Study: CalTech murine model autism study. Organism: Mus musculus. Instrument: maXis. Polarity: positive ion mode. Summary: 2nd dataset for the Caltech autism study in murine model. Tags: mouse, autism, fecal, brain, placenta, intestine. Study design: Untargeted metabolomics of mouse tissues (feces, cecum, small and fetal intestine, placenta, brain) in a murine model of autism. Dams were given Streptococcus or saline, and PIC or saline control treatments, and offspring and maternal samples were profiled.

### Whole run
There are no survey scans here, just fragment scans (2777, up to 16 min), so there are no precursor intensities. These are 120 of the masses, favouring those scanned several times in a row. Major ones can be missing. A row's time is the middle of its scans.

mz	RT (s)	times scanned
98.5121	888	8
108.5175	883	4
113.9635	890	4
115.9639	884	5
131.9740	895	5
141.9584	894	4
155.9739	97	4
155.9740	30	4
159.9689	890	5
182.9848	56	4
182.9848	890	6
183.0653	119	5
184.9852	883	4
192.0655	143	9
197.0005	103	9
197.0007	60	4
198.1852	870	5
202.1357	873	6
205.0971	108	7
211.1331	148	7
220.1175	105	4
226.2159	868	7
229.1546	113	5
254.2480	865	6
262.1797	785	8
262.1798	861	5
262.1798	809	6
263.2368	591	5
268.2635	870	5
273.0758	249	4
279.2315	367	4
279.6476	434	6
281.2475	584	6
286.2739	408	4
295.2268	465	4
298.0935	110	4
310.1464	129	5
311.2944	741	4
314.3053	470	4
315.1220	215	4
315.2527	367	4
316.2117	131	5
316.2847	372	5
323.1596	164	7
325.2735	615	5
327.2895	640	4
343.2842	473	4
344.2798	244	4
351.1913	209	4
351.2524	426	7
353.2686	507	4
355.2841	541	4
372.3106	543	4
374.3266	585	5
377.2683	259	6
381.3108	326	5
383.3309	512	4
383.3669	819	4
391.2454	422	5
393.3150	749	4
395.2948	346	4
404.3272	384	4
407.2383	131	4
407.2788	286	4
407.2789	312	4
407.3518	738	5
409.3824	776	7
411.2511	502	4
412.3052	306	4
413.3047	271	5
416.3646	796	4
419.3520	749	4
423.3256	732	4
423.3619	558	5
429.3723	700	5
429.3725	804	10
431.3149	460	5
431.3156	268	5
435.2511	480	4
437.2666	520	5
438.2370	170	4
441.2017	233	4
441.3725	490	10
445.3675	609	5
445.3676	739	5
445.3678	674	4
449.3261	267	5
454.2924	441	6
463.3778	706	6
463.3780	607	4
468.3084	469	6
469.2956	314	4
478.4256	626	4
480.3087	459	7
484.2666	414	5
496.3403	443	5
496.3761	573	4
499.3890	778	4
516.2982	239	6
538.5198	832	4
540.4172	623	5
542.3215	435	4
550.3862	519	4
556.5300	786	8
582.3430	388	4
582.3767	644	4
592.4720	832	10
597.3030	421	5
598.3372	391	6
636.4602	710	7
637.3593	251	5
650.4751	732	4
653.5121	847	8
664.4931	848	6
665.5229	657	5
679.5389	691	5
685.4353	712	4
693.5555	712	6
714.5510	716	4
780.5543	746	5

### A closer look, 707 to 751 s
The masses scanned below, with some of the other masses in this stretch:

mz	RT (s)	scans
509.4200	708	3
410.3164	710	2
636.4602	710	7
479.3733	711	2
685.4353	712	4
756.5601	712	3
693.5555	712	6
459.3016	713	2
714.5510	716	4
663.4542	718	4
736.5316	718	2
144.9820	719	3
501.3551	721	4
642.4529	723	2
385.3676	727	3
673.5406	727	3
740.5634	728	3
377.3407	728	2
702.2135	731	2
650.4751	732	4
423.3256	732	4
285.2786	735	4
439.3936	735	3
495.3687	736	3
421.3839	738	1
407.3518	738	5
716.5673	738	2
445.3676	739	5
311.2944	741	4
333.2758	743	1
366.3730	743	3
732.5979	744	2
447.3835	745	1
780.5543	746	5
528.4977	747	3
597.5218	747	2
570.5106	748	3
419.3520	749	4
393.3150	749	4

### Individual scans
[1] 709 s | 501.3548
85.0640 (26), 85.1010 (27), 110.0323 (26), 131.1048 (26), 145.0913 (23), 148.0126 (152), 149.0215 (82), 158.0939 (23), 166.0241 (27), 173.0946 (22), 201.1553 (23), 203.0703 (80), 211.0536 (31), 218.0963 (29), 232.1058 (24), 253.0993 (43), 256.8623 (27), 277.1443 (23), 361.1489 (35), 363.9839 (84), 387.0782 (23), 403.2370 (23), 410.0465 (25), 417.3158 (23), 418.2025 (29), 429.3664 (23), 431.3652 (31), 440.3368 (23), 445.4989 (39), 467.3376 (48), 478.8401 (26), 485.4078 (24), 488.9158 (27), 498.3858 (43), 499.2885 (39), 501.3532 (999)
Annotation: Composition C29H50NaO5+; not identified further. This ion alone may not settle the call.

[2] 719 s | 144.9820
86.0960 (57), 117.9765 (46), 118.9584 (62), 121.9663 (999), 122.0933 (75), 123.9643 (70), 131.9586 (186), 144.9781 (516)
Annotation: Reads as inorganic or metal-containing ion. Confidence 0.80.

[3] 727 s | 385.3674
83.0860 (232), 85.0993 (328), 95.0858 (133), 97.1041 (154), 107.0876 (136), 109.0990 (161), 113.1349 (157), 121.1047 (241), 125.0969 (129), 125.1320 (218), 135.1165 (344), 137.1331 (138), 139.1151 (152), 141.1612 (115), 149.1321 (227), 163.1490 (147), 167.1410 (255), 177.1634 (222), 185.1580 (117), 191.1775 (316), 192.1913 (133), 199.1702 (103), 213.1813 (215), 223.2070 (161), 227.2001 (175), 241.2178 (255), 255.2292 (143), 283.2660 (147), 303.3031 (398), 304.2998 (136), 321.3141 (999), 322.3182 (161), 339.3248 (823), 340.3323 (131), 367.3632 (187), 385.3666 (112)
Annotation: Tentative composition C24H49O3+.

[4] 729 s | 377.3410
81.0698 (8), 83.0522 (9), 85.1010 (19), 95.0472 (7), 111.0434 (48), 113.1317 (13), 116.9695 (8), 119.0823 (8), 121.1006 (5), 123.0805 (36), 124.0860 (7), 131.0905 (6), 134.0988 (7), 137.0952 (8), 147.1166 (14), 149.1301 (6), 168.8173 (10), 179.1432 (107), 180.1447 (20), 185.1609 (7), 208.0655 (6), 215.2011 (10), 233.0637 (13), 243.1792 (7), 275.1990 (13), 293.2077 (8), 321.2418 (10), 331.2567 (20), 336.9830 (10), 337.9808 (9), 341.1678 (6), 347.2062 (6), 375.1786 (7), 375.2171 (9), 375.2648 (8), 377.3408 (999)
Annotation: Likely formula C25H44O2 ([M+H]+, ion C25H45O2+). Confidence 0.81.
Structure candidates for C25H44O2 [M+H]+, most likely first:
  4-nonadecoxyphenol, CCCCCCCCCCCCCCCCCCCOc1ccc(O)cc1 0.21
  5-butyl-1-ethoxy-5-(2-undecoxyethenyl)cyclohexa-1,3-diene, CCCCCCCCCCCOC=CC1(CCCC)C=CC=C(OCC)C1 0.04
  5-butyl-2-ethoxy-5-(2-undecoxyethenyl)cyclohexa-1,3-diene, CCCCCCCCCCCOC=CC1(CCCC)C=CC(OCC)=CC1 0.04
  not listed 0.71
Assigned peaks:
  m/z 81.0698 C6H9+
  m/z 85.1010 C6H13+
  m/z 111.0434 C6H7O2+
  m/z 113.1317 C8H17+
  m/z 121.1006 C9H13+
  m/z 123.0805 C8H11O+
  m/z 137.0952 C9H13O+
  m/z 147.1166 C11H15+
  m/z 179.1432 C12H19O+
  m/z 215.2011 C13H27O2+
  m/z 377.3408 precursor

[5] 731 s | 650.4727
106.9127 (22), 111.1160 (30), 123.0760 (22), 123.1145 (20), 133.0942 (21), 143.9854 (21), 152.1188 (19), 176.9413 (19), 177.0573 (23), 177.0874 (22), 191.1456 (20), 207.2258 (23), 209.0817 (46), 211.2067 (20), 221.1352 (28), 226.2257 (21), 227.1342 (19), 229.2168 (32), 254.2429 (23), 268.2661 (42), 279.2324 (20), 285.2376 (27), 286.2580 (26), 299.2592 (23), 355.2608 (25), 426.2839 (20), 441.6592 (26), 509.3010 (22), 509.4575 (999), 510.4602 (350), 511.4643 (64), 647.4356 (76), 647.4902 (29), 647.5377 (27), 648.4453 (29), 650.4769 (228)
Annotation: Level 3: PE 29:0 | C34H68NO8P | [M+H]+.
Assigned peaks:
  m/z 209.0817 C11H13O4+
  m/z 509.4575 C32H61O4+
  m/z 650.4769 precursor

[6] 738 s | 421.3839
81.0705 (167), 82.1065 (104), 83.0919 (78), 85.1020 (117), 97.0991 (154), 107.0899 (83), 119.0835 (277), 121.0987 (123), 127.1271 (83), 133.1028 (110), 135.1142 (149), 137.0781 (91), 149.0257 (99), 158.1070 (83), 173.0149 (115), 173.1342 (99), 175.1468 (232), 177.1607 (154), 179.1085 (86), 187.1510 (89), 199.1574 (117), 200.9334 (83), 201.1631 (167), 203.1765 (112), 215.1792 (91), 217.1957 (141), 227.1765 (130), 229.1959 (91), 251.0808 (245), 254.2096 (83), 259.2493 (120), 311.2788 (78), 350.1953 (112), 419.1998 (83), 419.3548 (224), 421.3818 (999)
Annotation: Tentative composition C31H49+. This ion alone may not settle the call. Much of the strong signal is not assigned to this ion.

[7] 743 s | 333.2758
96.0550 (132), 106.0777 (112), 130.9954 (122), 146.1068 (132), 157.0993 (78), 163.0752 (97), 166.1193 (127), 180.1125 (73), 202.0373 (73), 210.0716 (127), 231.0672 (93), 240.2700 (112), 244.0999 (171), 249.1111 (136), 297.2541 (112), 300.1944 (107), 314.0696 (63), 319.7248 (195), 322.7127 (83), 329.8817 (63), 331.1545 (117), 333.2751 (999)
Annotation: Composition C20H38NaO2+; not identified further. This ion alone may not settle the call.

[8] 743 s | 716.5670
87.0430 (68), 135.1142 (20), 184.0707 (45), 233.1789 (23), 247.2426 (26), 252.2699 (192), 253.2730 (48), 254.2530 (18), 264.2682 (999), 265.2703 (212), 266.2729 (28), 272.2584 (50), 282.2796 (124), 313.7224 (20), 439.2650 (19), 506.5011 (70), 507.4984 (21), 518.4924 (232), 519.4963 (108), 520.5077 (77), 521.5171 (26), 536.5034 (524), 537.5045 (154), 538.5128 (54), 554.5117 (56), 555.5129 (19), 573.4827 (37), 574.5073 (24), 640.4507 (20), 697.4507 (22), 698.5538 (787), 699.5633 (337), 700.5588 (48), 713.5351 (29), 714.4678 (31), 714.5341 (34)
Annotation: Likely formula C40H77NO9 ([M+H]+, ion C40H78NO9+). Confidence 0.97.
Assigned peaks:
  m/z 87.0430 C4H7O2+
  m/z 264.2682 C18H34N+
  m/z 272.2584 C16H34NO2+
  m/z 282.2796 C18H36NO+
  m/z 518.4924 C34H64NO2+
  m/z 520.5077 C34H66NO2+
  m/z 536.5034 C34H66NO3+
  m/z 698.5538 C40H76NO8+ (loss of H2O)

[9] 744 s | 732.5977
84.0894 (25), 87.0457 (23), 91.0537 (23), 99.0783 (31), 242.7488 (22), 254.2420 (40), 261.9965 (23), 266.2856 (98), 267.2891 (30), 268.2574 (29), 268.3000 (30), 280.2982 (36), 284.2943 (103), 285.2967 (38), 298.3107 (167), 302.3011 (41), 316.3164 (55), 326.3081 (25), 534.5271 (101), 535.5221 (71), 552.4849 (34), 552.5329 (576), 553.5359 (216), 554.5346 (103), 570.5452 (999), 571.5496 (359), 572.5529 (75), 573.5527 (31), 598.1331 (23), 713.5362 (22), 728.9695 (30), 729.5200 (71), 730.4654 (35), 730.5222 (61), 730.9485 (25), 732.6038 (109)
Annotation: Likely formula C41H81NO9 ([M+H]+, ion C41H82NO9+). Confidence 0.96. Class: Sphingolipids.
Assigned peaks:
  m/z 284.2943 C18H38NO+
  m/z 298.3107 C19H40NO+
  m/z 535.5221 C39H67+
  m/z 552.5329 C35H70NO3+
  m/z 570.5452 C35H72NO4+
  m/z 732.6038 precursor

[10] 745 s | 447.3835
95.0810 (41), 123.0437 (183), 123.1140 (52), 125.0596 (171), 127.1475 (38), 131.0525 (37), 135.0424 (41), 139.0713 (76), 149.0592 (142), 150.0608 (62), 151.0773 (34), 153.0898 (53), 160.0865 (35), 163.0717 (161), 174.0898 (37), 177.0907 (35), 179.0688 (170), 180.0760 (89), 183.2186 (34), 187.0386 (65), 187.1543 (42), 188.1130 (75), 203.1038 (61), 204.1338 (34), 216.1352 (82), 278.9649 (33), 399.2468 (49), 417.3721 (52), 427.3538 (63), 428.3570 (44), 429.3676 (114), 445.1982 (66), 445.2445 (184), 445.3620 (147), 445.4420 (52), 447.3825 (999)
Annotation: Tentative composition C29H51O3+.

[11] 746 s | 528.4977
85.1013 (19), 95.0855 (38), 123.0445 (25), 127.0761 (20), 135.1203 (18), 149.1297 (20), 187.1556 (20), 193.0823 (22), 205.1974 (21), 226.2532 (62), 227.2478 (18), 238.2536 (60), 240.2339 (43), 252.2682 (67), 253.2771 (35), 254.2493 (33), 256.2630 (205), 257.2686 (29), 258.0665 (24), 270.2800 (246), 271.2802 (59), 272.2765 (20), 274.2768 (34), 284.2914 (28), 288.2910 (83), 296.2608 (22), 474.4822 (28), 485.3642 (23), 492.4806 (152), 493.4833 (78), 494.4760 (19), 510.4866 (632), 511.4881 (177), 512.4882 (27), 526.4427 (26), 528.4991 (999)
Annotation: Likely formula C32H65NO4 ([M+H]+, ion C32H66NO4+). Confidence 0.96. Class: Sphingolipids.
Assigned peaks:
  m/z 95.0855 C7H11+
  m/z 226.2532 C15H32N+
  m/z 238.2536 C16H32N+
  m/z 252.2682 C17H34N+
  m/z 256.2630 C16H34NO+
  m/z 270.2800 C17H36NO+
  m/z 510.4866 C32H64NO3+ (loss of H2O)
  m/z 528.4991 precursor

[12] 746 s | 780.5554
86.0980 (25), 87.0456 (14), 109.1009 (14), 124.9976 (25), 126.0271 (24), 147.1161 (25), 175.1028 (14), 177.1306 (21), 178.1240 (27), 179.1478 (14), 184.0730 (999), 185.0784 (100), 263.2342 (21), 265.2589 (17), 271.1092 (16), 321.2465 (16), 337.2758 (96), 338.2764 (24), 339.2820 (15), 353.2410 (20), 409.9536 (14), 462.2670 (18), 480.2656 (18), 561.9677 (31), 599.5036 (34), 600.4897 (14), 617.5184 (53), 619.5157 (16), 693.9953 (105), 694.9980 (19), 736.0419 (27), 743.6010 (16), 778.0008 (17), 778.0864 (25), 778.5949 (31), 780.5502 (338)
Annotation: Level 3: PC 36:5 | C44H78NO8P | [M+H]+.
Assigned peaks:
  m/z 184.0730 C5H15NO4P+
  m/z 780.5502 precursor

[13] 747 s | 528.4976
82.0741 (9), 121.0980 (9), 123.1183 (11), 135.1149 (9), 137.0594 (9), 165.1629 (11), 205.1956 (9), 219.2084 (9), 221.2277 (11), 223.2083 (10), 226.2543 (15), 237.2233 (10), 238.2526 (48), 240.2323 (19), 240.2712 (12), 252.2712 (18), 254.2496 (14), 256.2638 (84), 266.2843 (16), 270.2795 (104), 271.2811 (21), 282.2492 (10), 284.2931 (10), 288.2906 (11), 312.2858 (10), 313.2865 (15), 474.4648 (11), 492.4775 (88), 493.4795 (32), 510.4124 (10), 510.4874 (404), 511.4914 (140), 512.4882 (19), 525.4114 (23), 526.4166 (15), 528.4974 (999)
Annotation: Likely formula C32H65NO4 ([M+H]+, ion C32H66NO4+). Confidence 0.96.
Assigned peaks:
  m/z 238.2526 C16H32N+
  m/z 240.2323 C15H30NO+
  m/z 256.2638 C16H34NO+
  m/z 270.2795 C17H36NO+
  m/z 492.4775 C32H62NO2+ (loss of 2 H2O)
  m/z 510.4874 C32H64NO3+ (loss of H2O)
  m/z 528.4974 precursor

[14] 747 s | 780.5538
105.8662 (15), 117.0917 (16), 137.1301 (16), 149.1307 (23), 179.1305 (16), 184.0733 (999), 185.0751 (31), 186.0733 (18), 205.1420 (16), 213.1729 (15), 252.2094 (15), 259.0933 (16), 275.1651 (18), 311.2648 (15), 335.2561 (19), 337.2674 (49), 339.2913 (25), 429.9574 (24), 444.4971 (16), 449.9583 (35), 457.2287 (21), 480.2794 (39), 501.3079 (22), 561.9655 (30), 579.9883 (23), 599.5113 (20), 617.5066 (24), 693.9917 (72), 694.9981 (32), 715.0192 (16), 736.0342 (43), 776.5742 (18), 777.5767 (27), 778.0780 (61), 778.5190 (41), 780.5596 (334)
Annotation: PC 36:5, C44H78NO8P, [M+H]+; phosphatidylcholine by its class-specific fragments. Only the total of carbons and double bonds is known.
Assigned peaks:
  m/z 184.0733 C5H15NO4P+
  m/z 780.5596 precursor

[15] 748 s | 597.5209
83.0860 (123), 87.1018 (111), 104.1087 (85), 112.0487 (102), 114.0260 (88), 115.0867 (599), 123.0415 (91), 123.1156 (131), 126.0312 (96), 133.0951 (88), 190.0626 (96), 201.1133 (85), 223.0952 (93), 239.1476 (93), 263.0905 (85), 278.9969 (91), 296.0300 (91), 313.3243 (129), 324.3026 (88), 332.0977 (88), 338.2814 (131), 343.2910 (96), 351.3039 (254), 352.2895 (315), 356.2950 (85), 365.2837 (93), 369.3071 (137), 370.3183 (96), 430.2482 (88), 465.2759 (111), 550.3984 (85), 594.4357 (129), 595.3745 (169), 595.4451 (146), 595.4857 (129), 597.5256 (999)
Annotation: Fragments with one fitting formula: 115.0867 C5H11N2O+, 83.0860 C6H11+.

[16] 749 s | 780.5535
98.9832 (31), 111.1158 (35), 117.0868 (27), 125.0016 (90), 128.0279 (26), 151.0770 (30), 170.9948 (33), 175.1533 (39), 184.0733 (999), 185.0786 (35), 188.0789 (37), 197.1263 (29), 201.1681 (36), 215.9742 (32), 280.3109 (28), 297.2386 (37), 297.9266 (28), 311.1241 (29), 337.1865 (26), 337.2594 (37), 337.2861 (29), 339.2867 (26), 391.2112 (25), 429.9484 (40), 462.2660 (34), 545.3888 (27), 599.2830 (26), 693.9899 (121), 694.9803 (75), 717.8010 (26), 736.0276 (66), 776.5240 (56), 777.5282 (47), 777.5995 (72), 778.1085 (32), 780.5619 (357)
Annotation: Lipid: PC 36:5 (C44H78NO8P, [M+H]+).
Assigned peaks:
  m/z 184.0733 C5H15NO4P+
  m/z 780.5619 precursor

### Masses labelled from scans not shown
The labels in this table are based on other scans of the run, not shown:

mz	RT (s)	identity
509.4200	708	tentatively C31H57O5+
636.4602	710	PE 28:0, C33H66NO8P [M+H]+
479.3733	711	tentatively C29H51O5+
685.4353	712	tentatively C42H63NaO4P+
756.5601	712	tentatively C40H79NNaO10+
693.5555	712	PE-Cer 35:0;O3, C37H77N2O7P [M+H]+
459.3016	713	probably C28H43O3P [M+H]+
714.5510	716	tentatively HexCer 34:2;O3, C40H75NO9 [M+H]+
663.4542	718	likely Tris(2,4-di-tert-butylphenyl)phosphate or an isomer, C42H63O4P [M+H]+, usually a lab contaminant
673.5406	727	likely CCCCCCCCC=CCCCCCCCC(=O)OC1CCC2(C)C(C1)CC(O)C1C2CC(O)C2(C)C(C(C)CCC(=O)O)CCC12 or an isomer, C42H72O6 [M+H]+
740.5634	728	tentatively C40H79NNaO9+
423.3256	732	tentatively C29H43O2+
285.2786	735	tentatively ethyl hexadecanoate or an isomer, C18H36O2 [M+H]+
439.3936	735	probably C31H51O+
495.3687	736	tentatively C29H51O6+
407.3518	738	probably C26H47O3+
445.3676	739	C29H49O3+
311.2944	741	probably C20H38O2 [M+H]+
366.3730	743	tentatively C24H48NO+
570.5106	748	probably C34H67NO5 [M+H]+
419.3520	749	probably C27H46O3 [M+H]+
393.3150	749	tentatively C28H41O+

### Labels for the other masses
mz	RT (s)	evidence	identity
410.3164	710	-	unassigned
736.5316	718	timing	probably [M+Na]+ of the molecule that gives 714.5510 (tentatively HexCer 34:2;O3)
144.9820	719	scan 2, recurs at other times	probably an inorganic or metal-containing ion (perhaps background, or a peak's tail)
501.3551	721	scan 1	probably C29H50NaO5+
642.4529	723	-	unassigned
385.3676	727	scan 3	tentatively C24H49O3+
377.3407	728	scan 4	probably C25H44O2 [M+H]+
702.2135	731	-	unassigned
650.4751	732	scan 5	PE 29:0, C34H68NO8P [M+H]+
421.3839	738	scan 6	tentatively C31H49+ (the spectrum may be mixed)
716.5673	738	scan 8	probably C40H77NO9 [M+H]+
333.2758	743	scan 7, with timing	probably [M+Na]+ of the molecule that gives 311.2944 (C20H38O2)
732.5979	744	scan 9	probably C41H81NO9 [M+H]+
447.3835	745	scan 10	tentatively C29H51O3+
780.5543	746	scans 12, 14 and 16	PC 36:5, C44H78NO8P [M+H]+
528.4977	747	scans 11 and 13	probably C32H65NO4 [M+H]+
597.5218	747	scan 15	unassigned

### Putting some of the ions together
- At 716 s, 2 masses probably come from one molecule, tentatively HexCer 34:2;O3 (C40H75NO9): 714.5510 [M+H]+ and 736.5316 [M+Na]+.
- At 741 s, 2 masses probably come from one molecule, C20H38O2: 311.2944 [M+H]+ and 333.2758 [M+Na]+.